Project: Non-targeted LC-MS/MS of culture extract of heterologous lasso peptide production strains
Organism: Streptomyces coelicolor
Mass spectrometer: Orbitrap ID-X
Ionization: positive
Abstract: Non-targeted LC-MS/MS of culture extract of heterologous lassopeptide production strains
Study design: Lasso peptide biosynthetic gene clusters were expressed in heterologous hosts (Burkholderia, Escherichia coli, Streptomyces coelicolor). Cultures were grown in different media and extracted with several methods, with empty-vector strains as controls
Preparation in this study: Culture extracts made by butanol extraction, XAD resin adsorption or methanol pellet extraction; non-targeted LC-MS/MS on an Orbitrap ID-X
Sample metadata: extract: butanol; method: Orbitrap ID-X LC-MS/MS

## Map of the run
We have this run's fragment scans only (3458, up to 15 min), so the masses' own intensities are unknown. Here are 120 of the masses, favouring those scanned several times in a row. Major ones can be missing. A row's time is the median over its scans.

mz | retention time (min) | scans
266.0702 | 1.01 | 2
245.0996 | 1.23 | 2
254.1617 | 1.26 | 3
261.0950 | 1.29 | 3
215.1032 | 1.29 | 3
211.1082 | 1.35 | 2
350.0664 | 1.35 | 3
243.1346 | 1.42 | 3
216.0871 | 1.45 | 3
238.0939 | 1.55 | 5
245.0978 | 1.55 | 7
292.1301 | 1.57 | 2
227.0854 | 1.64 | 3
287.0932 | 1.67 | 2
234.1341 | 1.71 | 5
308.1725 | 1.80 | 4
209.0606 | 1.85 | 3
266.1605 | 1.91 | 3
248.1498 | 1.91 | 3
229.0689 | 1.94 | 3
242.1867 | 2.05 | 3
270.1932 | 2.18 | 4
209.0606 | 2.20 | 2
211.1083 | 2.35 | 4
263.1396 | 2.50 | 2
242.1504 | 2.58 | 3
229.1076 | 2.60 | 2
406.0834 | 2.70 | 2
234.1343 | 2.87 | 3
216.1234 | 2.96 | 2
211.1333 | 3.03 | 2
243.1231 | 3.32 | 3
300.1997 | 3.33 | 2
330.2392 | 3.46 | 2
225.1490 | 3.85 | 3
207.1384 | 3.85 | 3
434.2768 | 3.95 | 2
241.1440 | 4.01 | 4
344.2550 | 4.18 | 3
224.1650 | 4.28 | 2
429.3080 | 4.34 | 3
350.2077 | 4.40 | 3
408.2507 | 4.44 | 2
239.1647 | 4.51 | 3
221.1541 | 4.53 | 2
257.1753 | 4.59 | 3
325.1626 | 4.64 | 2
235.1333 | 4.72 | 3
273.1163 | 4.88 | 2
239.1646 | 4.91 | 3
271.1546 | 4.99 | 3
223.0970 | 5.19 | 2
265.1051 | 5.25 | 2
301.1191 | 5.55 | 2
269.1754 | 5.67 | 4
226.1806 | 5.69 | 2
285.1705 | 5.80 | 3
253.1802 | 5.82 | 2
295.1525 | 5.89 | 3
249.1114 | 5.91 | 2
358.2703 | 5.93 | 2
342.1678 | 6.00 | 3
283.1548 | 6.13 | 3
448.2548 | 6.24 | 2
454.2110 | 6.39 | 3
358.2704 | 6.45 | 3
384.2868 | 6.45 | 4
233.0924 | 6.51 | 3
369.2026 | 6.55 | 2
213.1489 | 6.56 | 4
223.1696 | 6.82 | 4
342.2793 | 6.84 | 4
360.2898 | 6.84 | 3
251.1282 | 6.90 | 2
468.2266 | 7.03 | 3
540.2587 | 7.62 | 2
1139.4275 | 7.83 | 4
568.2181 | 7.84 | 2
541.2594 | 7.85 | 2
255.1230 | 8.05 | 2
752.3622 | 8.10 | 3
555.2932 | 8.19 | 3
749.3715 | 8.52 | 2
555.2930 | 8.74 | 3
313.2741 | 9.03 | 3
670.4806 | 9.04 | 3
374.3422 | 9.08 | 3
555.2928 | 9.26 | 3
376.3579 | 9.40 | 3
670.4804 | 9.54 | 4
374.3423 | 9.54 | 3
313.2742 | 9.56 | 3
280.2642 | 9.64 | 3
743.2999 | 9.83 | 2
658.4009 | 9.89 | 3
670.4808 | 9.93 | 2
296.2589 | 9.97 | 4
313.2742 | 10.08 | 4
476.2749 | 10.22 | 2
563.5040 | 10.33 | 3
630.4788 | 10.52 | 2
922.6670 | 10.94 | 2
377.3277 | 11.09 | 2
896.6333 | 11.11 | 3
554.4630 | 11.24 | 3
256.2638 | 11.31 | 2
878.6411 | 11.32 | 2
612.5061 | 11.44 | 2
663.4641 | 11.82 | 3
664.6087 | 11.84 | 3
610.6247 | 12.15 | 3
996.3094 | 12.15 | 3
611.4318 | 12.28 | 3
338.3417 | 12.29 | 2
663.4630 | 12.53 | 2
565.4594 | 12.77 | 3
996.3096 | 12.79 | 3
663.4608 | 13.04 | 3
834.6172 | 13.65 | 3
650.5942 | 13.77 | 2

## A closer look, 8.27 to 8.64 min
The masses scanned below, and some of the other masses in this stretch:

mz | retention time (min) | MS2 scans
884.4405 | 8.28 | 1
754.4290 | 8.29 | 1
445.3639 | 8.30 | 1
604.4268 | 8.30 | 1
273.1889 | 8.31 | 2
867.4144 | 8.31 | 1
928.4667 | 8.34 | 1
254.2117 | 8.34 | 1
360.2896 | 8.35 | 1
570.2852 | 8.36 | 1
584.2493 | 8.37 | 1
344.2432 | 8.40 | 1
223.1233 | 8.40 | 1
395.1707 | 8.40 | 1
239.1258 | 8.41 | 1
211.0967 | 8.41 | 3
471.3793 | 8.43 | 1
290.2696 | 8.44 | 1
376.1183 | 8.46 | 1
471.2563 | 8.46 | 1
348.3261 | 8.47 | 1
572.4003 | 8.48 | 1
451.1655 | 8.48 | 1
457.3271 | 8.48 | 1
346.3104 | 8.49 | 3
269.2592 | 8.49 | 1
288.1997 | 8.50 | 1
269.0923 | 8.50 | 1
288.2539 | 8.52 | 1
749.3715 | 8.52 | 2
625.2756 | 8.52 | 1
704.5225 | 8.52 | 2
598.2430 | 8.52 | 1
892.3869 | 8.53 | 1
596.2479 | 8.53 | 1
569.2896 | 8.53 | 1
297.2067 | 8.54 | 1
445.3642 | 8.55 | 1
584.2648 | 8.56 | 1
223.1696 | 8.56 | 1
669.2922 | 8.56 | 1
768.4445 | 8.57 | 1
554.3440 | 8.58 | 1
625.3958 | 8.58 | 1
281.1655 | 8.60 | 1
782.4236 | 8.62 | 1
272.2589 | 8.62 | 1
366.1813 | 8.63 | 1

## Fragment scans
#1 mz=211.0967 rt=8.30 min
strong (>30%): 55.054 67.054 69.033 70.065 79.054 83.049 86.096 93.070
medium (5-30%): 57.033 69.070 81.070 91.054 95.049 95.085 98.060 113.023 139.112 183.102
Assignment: Precursor loses CO to 183.102, C5H8O4 to 79.054. Fragments with one fitting formula: 139.112 C9H15O+, 113.023 C5H5O3+, 95.085 C7H11+, 95.049 C6H7O+, 93.070 C7H9+, 91.054 C7H7+, 83.049 C5H7O+, 81.070 C6H9+, 79.054 C6H7+, 70.065 C4H8N+, 69.070 C5H9+, 69.033 C4H5O+, 67.054 C5H7+, 57.033 C3H5O+, 55.054 C4H7+. Possible markers: 70.065 (proline immonium). No confident formula. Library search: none.

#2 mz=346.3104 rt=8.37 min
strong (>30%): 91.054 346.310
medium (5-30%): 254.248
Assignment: Likely formula C23H40NO ([M]+, ion C23H40NO+). Estimated probability 0.89. Class: Benzene and substituted derivatives.
Peaks: 91.054: C7H7+; 254.248: C16H32NO+; 346.310: precursor
Possible structures for C23H40NO [M]+ (probability): CC(=O)CCCCCCCCCCCC[N+](C)(C)Cc1ccccc1: 0.06; CCCCCCCCCCCC(=O)CC[N+](C)(C)Cc1ccccc1 (in silico): 0.04; CCCCCCCCC(=O)CCCCC[N+](C)(C)Cc1ccccc1 (in silico): 0.03; other: 0.87

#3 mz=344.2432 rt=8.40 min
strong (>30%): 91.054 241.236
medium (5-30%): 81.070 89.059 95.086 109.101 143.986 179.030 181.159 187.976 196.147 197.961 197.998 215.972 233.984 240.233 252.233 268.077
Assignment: Ion formula probably C18H34NO5+.

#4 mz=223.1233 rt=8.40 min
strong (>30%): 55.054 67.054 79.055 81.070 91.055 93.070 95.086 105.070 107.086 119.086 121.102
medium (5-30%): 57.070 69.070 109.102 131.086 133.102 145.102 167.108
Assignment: Tentative formulas, best first: C15H15N2+ 0.83. If right, neutral C15H14N2, [M+H]+. If C15H15N2+: assigned ions: 131.086 C10H11+, 119.086 C9H11+, 107.086 C8H11+, 105.070 C8H9+, 95.086 C7H11+, 93.070 C7H9+, 91.055 C7H7+, 81.070 C6H9+, 79.055 C6H7+, 69.070 C5H9+, 67.054 C5H7+, 57.070 C4H9+, 55.054 C4H7+. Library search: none.

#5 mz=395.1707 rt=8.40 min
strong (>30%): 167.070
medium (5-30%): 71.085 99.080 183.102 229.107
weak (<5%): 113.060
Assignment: Ion formula probably C20H27O8+. Estimated probability 0.51.
Peaks: 71.085: C5H11+; 99.080: C6H11O+; 167.070: C9H11O3+; 183.102: C10H15O3+; 229.107: C11H17O5+
Possible structures for C20H26O8 [M+H]+ (probability): CC(CCOCCOCCC(C)c1cocc(O)c1=O)c1cc(=O)c(O)co1: 0.11; other: 0.89

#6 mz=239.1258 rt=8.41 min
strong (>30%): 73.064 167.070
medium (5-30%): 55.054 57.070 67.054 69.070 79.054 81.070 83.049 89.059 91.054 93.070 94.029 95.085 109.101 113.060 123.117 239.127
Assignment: Ion formula probably C11H20NaO4+. This spectrum alone may not be enough to confirm it. Estimated probability 0.75.
Peaks: 55.054: C4H7+; 57.070: C4H9+; 67.054: C5H7+; 69.070: C5H9+; 73.064: C4H9O+; 79.054: C6H7+; 81.070: C6H9+; 83.049: C5H7O+; 89.059: C4H9O2+; 91.054: C7H7+; 93.070: C7H9+; 95.085: C7H11+; 109.101: C8H13+; 113.060: C6H9O2+; 123.117: C9H15+; 239.127: precursor

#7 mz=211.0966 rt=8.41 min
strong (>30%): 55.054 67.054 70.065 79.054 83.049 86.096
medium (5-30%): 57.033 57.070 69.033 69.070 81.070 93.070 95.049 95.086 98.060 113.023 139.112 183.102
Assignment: Precursor loses CO to 183.102, C5H8O4 to 79.054. Fragments with one fitting formula: 139.112 C9H15O+, 113.023 C5H5O3+, 95.086 C7H11+, 95.049 C6H7O+, 93.070 C7H9+, 83.049 C5H7O+, 81.070 C6H9+, 79.054 C6H7+, 70.065 C4H8N+, 69.070 C5H9+, 69.033 C4H5O+, 67.054 C5H7+, 57.070 C4H9+, 57.033 C3H5O+, 55.054 C4H7+. Possible markers: 70.065 (proline immonium). No confident formula. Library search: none.

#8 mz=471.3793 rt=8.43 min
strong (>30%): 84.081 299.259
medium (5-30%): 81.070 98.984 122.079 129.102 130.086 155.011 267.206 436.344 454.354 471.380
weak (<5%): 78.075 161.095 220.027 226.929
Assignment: Ion formula probably C26H51N2O5+. Estimated probability 0.81.
Peaks: 81.070: C6H9+; 84.081: C5H10N+; 129.102: C6H13N2O+; 130.086: C6H12NO2+; 267.206: C15H27N2O2+; 299.259: C18H35O3+; 436.344: C26H46NO4+; 454.354: C26H48NO5+; 471.380: precursor

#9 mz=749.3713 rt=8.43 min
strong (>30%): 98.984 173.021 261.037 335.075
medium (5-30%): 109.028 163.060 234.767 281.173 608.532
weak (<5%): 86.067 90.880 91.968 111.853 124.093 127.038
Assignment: Likely LPIM1(17:0/0:0), CCCCCCCCCCCCCCCCC(=O)OCC(O)COP(=O)(O)OC1C(O)C(O)C(O)C(O)C1OC1OC(CO)C(O)C(O)C1O or a close isomer (C32H61O17P, [M+H]+). Estimated probability 0.73.
Peaks: 98.984: H4O4P+; 109.028: C6H5O2+; 127.038: C6H7O3+; 163.060: C6H11O5+; 173.021: C3H10O6P+; 261.037: C6H14O9P+; 281.173: C16H25O4+

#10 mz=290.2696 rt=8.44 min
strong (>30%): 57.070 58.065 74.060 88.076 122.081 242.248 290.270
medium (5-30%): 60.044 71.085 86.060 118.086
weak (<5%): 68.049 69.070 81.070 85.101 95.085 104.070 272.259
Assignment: Ion formula C16H36NO3+; adduct and structure open. Estimated probability 0.99. Class: Organonitrogen compounds.
Peaks: 57.070: C4H9+; 58.065: C3H8N+; 60.044: C2H6NO+; 69.070: C5H9+; 71.085: C5H11+; 74.060: C3H8NO+; 86.060: C4H8NO+; 88.076: C4H10NO+; 104.070: C4H10NO2+; 118.086: C5H12NO2+; 122.081: C4H12NO3+; 242.248: C15H32NO+; 290.270: precursor

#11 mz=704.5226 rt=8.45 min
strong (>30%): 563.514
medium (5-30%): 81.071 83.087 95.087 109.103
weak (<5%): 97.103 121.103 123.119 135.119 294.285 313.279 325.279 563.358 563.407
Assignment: Ion formula C38H75NO8P+; adduct and structure open. Estimated probability 0.91. Class: Glycerophospholipids.
Peaks: 563.514: C33H72O4P+

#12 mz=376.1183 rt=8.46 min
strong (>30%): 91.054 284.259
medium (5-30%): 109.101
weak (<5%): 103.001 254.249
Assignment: Fragments with one fitting formula: 109.101 C8H13+, 91.054 C7H7+. Possible markers: 91.054 (benzyl or tropylium). No confident formula. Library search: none.

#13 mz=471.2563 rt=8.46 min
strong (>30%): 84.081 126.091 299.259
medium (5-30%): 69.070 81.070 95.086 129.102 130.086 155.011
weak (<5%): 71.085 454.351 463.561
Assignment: Fragments with one fitting formula: 130.086 C6H12NO2+, 129.102 C6H13N2O+, 126.091 C7H12NO+, 95.086 C7H11+, 84.081 C5H10N+, 81.070 C6H9+, 69.070 C5H9+. Possible markers: 84.081 (lysine or pipecolate immonium). No confident formula. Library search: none.

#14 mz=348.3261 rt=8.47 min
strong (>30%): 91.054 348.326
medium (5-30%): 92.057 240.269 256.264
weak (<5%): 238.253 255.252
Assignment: Ion formula C23H42NO+; adduct and structure open. Estimated probability 1.00. Class: Benzene and substituted derivatives.
Peaks: 91.054: C7H7+; 240.269: C16H34N+; 256.264: C16H34NO+; 348.326: precursor

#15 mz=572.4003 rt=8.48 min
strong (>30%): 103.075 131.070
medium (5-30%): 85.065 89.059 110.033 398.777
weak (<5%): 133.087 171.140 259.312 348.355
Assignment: Likely formula C27H54O11 ([M+NH4]+, ion C27H58NO11+). Estimated probability 0.93. Class: Organooxygen compounds.
Peaks: 85.065: C5H9O+; 89.059: C4H9O2+; 103.075: C5H11O2+; 131.070: C6H11O3+; 133.087: C6H13O3+
Possible structures for C27H54O11 [M+NH4]+ (probability): CC(O)COC(C)COC(C)COC(C)COC(C)COC(C)COC(C)COC(C)COC(C)C(=O)O (in silico): 0.21; CC(O)COC(C)COC(C)COC(C)C(=O)OC(C)COC(C)COC(C)COC(C)COC(C)CO: 0.06; CC(O)COC(C)COC(C)COC(C)COC(C)COC(C)COC(C)COC(C)COCCC(=O)O: 0.04; other: 0.69

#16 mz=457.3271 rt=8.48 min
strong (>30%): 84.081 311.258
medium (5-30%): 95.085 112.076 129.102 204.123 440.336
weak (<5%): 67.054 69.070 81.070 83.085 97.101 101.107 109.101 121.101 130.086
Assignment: Fragments with one fitting formula: 129.102 C6H13N2O+, 112.076 C6H10NO+, 95.085 C7H11+, 84.081 C5H10N+. Possible markers: 84.081 (lysine or pipecolate immonium). Tentative formulas, best first: C24H45N2O6+ 0.32. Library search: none.

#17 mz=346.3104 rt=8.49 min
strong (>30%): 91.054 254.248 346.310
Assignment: Likely formula C23H40NO ([M]+, ion C23H40NO+). Estimated probability 0.89. Class: Benzene and substituted derivatives.
Peaks: 91.054: C7H7+; 254.248: C16H32NO+; 346.310: precursor
Possible structures for C23H40NO [M]+ (probability): CC(=O)CCCCCCCCCCCC[N+](C)(C)Cc1ccccc1: 0.06; CCCCCCCCCCCC(=O)CC[N+](C)(C)Cc1ccccc1 (in silico): 0.04; CCCCCCCCC(=O)CCCCC[N+](C)(C)Cc1ccccc1 (in silico): 0.03; other: 0.87

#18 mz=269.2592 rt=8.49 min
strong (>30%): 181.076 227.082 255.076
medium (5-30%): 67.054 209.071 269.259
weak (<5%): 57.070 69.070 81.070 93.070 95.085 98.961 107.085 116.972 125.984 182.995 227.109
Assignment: Ion formula probably C16H33N2O+. A better scan would help confirm this. Much of the strong signal is not assigned to this ion.

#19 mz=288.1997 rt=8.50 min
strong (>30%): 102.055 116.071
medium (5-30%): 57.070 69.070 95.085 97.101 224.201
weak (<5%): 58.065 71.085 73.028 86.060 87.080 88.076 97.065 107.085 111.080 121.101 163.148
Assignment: Ion formula probably C15H30NO2S+. Estimated probability 0.60.
Peaks: 57.070: C4H9+; 69.070: C5H9+; 86.060: C4H8NO+; 88.076: C4H10NO+; 95.085: C7H11+; 97.065: C6H9O+; 97.101: C7H13+; 102.055: C4H8NO2+; 116.071: C5H10NO2+; 121.101: C9H13+; 224.201: C14H26NO+
Possible structures for C15H29NO2S [M+H]+ (probability): 2-undecyl-1,3-thiazolidine-4-carboxylic Acid, CCCCCCCCCCCC1NC(C(=O)O)CS1: 0.29; other: 0.71

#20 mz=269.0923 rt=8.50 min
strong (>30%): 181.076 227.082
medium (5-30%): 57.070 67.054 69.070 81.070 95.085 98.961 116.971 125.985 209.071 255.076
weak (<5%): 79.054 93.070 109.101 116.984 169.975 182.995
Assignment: Likely formula C15H12N2O3 ([M+H]+, ion C15H13N2O3+). Estimated probability 0.91.
Peaks: 67.054: C5H7+; 93.070: C7H9+; 181.076: C12H9N2+; 209.071: C13H9N2O+; 227.082: C13H11N2O2+; 255.076: C14H11N2O3+
Possible structures for C15H12N2O3 [M+H]+ (probability): COC(=O)c1cc2c([nH]c3ccccc32)c(C(C)=O)n1: 0.25; COC(=O)c1cc2c([nH]c3ccccc32)c(C=CO)n1 (in silico): 0.05; COC(=O)c1nc(C=O)c2[nH]c3ccccc3c2c1C: 0.05; other: 0.65

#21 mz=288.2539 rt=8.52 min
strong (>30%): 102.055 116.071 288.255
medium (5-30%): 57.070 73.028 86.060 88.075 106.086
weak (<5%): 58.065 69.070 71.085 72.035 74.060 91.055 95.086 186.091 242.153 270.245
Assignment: Likely 2-(dodecylamino)-3-hydroxybutanoic acid, CCCCCCCCCCCCNC(C(=O)O)C(C)O or a close isomer (C16H33NO3, [M+H]+). Estimated probability 0.76.
Peaks: 57.070: C4H9+; 58.065: C3H8N+; 69.070: C5H9+; 73.028: C3H5O2+; 74.060: C3H8NO+; 86.060: C4H8NO+; 88.075: C4H10NO+; 95.086: C7H11+; 102.055: C4H8NO2+; 106.086: C4H12NO2+; 116.071: C5H10NO2+; 288.255: precursor
Possible structures for C16H33NO3 [M+H]+ (probability): 2-(dodecylamino)-3-hydroxybutanoic acid, CCCCCCCCCCCCNC(C(=O)O)C(C)O: 0.33; 3-[2-hydroxydodecyl(methyl)amino]propanoic acid, CCCCCCCCCCC(O)CN(C)CCC(=O)O: 0.06; other: 0.61

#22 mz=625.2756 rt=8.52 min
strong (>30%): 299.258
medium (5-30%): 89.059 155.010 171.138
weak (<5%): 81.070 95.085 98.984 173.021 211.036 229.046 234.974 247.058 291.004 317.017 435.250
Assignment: Ion formula probably C24H51O14P2+. Estimated probability 0.88. Class: Glycerophospholipids.
Peaks: 89.059: C4H9O2+; 98.984: H4O4P+; 155.010: C3H8O5P+; 171.138: C10H19O2+; 299.258: C18H35O3+

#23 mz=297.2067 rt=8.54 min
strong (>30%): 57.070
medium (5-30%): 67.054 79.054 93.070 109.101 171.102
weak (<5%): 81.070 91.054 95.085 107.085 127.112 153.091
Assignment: Ion formula probably C17H29O4+. Estimated probability 0.81.
Peaks: 57.070: C4H9+; 67.054: C5H7+; 79.054: C6H7+; 93.070: C7H9+; 109.101: C8H13+; 127.112: C8H15O+; 171.102: C9H15O3+

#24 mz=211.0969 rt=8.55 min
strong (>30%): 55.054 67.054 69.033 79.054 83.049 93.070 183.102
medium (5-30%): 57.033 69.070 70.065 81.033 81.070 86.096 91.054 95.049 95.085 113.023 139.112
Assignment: Level 4: C11H15O4+.
Peaks: 55.054: C4H7+; 57.033: C3H5O+; 67.054: C5H7+; 69.033: C4H5O+; 69.070: C5H9+; 79.054: C6H7+; 81.033: C5H5O+; 81.070: C6H9+; 83.049: C5H7O+; 91.054: C7H7+; 93.070: C7H9+; 95.049: C6H7O+; 95.085: C7H11+; 113.023: C5H5O3+; 139.112: C9H15O+; 183.102: C10H15O3+

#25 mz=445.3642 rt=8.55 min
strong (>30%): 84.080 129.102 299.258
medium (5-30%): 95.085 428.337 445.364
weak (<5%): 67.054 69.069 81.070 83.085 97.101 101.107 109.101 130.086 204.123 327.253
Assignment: Ion formula probably C24H49N2O5+. Estimated probability 0.81.
Peaks: 84.080: C5H10N+; 95.085: C7H11+; 101.107: C5H13N2+; 129.102: C6H13N2O+; 299.258: C18H35O3+; 428.337: C24H46NO5+; 445.364: precursor

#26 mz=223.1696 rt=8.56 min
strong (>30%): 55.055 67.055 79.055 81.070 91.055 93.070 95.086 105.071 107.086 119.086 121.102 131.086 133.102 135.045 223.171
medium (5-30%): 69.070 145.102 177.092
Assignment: Ion formula C14H23O2+; adduct and structure open. Estimated probability 1.00.
Peaks: 55.055: C4H7+; 67.055: C5H7+; 69.070: C5H9+; 79.055: C6H7+; 81.070: C6H9+; 91.055: C7H7+; 93.070: C7H9+; 95.086: C7H11+; 105.071: C8H9+; 107.086: C8H11+; 119.086: C9H11+; 121.102: C9H13+; 133.102: C10H13+; 223.171: precursor

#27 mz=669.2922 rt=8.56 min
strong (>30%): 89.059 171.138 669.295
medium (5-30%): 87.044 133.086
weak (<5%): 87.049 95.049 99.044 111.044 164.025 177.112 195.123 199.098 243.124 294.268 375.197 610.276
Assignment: Fragments with one fitting formula: 171.138 C10H19O2+, 133.086 C6H13O3+, 89.059 C4H9O2+, 87.044 C4H7O2+. Possible markers: 133.086 (polyethylene glycol unit), 89.059 (polyethylene glycol unit). No confident formula. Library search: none.

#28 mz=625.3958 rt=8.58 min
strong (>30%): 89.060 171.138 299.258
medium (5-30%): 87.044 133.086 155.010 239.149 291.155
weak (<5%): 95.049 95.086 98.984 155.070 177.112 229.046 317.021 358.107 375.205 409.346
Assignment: Ion formula C34H57O10+; adduct and structure open. Estimated probability 0.91.
Peaks: 87.044: C4H7O2+; 171.138: C10H19O2+; 239.149: C10H23O6+; 299.258: C18H35O3+

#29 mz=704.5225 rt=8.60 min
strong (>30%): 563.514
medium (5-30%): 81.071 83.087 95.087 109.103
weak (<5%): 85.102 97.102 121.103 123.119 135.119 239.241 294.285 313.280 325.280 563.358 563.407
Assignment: Ion formula C38H75NO8P+; adduct and structure open. Estimated probability 0.91.
Peaks: 563.514: C33H72O4P+

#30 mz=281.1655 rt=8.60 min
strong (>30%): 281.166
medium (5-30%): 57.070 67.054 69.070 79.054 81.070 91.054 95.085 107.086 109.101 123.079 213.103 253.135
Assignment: Ion formula probably C18H21N2O+. Estimated probability 0.81.
Peaks: 57.070: C4H9+; 67.054: C5H7+; 69.070: C5H9+; 79.054: C6H7+; 81.070: C6H9+; 91.054: C7H7+; 95.085: C7H11+; 107.086: C8H11+; 109.101: C8H13+; 213.103: C13H13N2O+; 281.166: precursor

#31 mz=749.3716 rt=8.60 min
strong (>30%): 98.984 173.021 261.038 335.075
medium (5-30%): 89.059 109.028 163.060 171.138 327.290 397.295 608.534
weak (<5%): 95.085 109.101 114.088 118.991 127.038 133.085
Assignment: Likely LPIM1(17:0/0:0), CCCCCCCCCCCCCCCCC(=O)OCC(O)COP(=O)(O)OC1C(O)C(O)C(O)C(O)C1OC1OC(CO)C(O)C(O)C1O or a close isomer (C32H61O17P, [M+H]+). Estimated probability 0.73.
Peaks: 89.059: C4H9O2+; 95.085: C7H11+; 98.984: H4O4P+; 109.028: C6H5O2+; 127.038: C6H7O3+; 163.060: C6H11O5+; 171.138: C10H19O2+; 173.021: C3H10O6P+; 261.038: C6H14O9P+; 327.290: C20H39O3+; 397.295: C23H41O5+

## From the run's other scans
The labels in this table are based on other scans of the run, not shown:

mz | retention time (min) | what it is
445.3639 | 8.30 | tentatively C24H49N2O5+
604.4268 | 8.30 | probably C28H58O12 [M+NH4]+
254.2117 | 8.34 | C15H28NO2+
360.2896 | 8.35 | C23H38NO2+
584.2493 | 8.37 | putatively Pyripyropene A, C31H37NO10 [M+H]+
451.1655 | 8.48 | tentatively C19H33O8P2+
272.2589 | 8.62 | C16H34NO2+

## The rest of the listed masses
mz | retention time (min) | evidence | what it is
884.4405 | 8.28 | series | likely a PEG-type polymer or detergent, in a series 44.026 Da apart in neutral mass
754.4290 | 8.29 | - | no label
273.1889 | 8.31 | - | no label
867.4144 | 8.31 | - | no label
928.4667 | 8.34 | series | likely a PEG-type polymer or detergent, in a series 44.026 Da apart in neutral mass
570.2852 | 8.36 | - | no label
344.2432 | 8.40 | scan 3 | tentatively C18H34NO5+
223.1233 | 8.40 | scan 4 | no label
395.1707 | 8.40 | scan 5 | tentatively C20H27O8+
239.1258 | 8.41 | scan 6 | tentatively C11H20NaO4+
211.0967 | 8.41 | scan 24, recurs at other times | C11H15O4+ (perhaps background, or a peak's tail)
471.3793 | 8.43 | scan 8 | tentatively C26H51N2O5+
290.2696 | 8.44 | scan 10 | C16H36NO3+
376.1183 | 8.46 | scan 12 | no label
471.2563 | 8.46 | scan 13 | no label
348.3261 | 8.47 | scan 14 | C23H42NO+
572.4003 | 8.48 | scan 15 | probably C27H54O11 [M+NH4]+
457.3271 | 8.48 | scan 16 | no label
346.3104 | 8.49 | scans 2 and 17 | probably C23H40NO [M]+
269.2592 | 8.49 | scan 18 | tentatively C16H33N2O+ (the spectrum may be mixed)
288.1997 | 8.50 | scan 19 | tentatively C15H30NO2S+
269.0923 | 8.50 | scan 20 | probably C15H12N2O3 [M+H]+
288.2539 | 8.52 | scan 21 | likely 2-(dodecylamino)-3-hydroxybutanoic acid or an isomer, C16H33NO3 [M+H]+
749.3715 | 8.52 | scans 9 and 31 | likely LPIM1(17:0/0:0) or an isomer, C32H61O17P [M+H]+
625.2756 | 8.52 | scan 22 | tentatively C24H51O14P2+
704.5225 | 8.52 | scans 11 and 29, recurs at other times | C38H75NO8P+ (perhaps background, or a peak's tail)
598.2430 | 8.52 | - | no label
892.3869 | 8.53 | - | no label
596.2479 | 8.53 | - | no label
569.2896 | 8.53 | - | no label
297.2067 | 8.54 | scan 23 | tentatively C17H29O4+
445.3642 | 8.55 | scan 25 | tentatively C24H49N2O5+
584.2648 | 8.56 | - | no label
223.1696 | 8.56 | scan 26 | C14H23O2+
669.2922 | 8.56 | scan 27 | no label
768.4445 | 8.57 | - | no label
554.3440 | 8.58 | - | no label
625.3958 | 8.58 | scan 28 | C34H57O10+
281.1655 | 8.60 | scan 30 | tentatively C18H21N2O+
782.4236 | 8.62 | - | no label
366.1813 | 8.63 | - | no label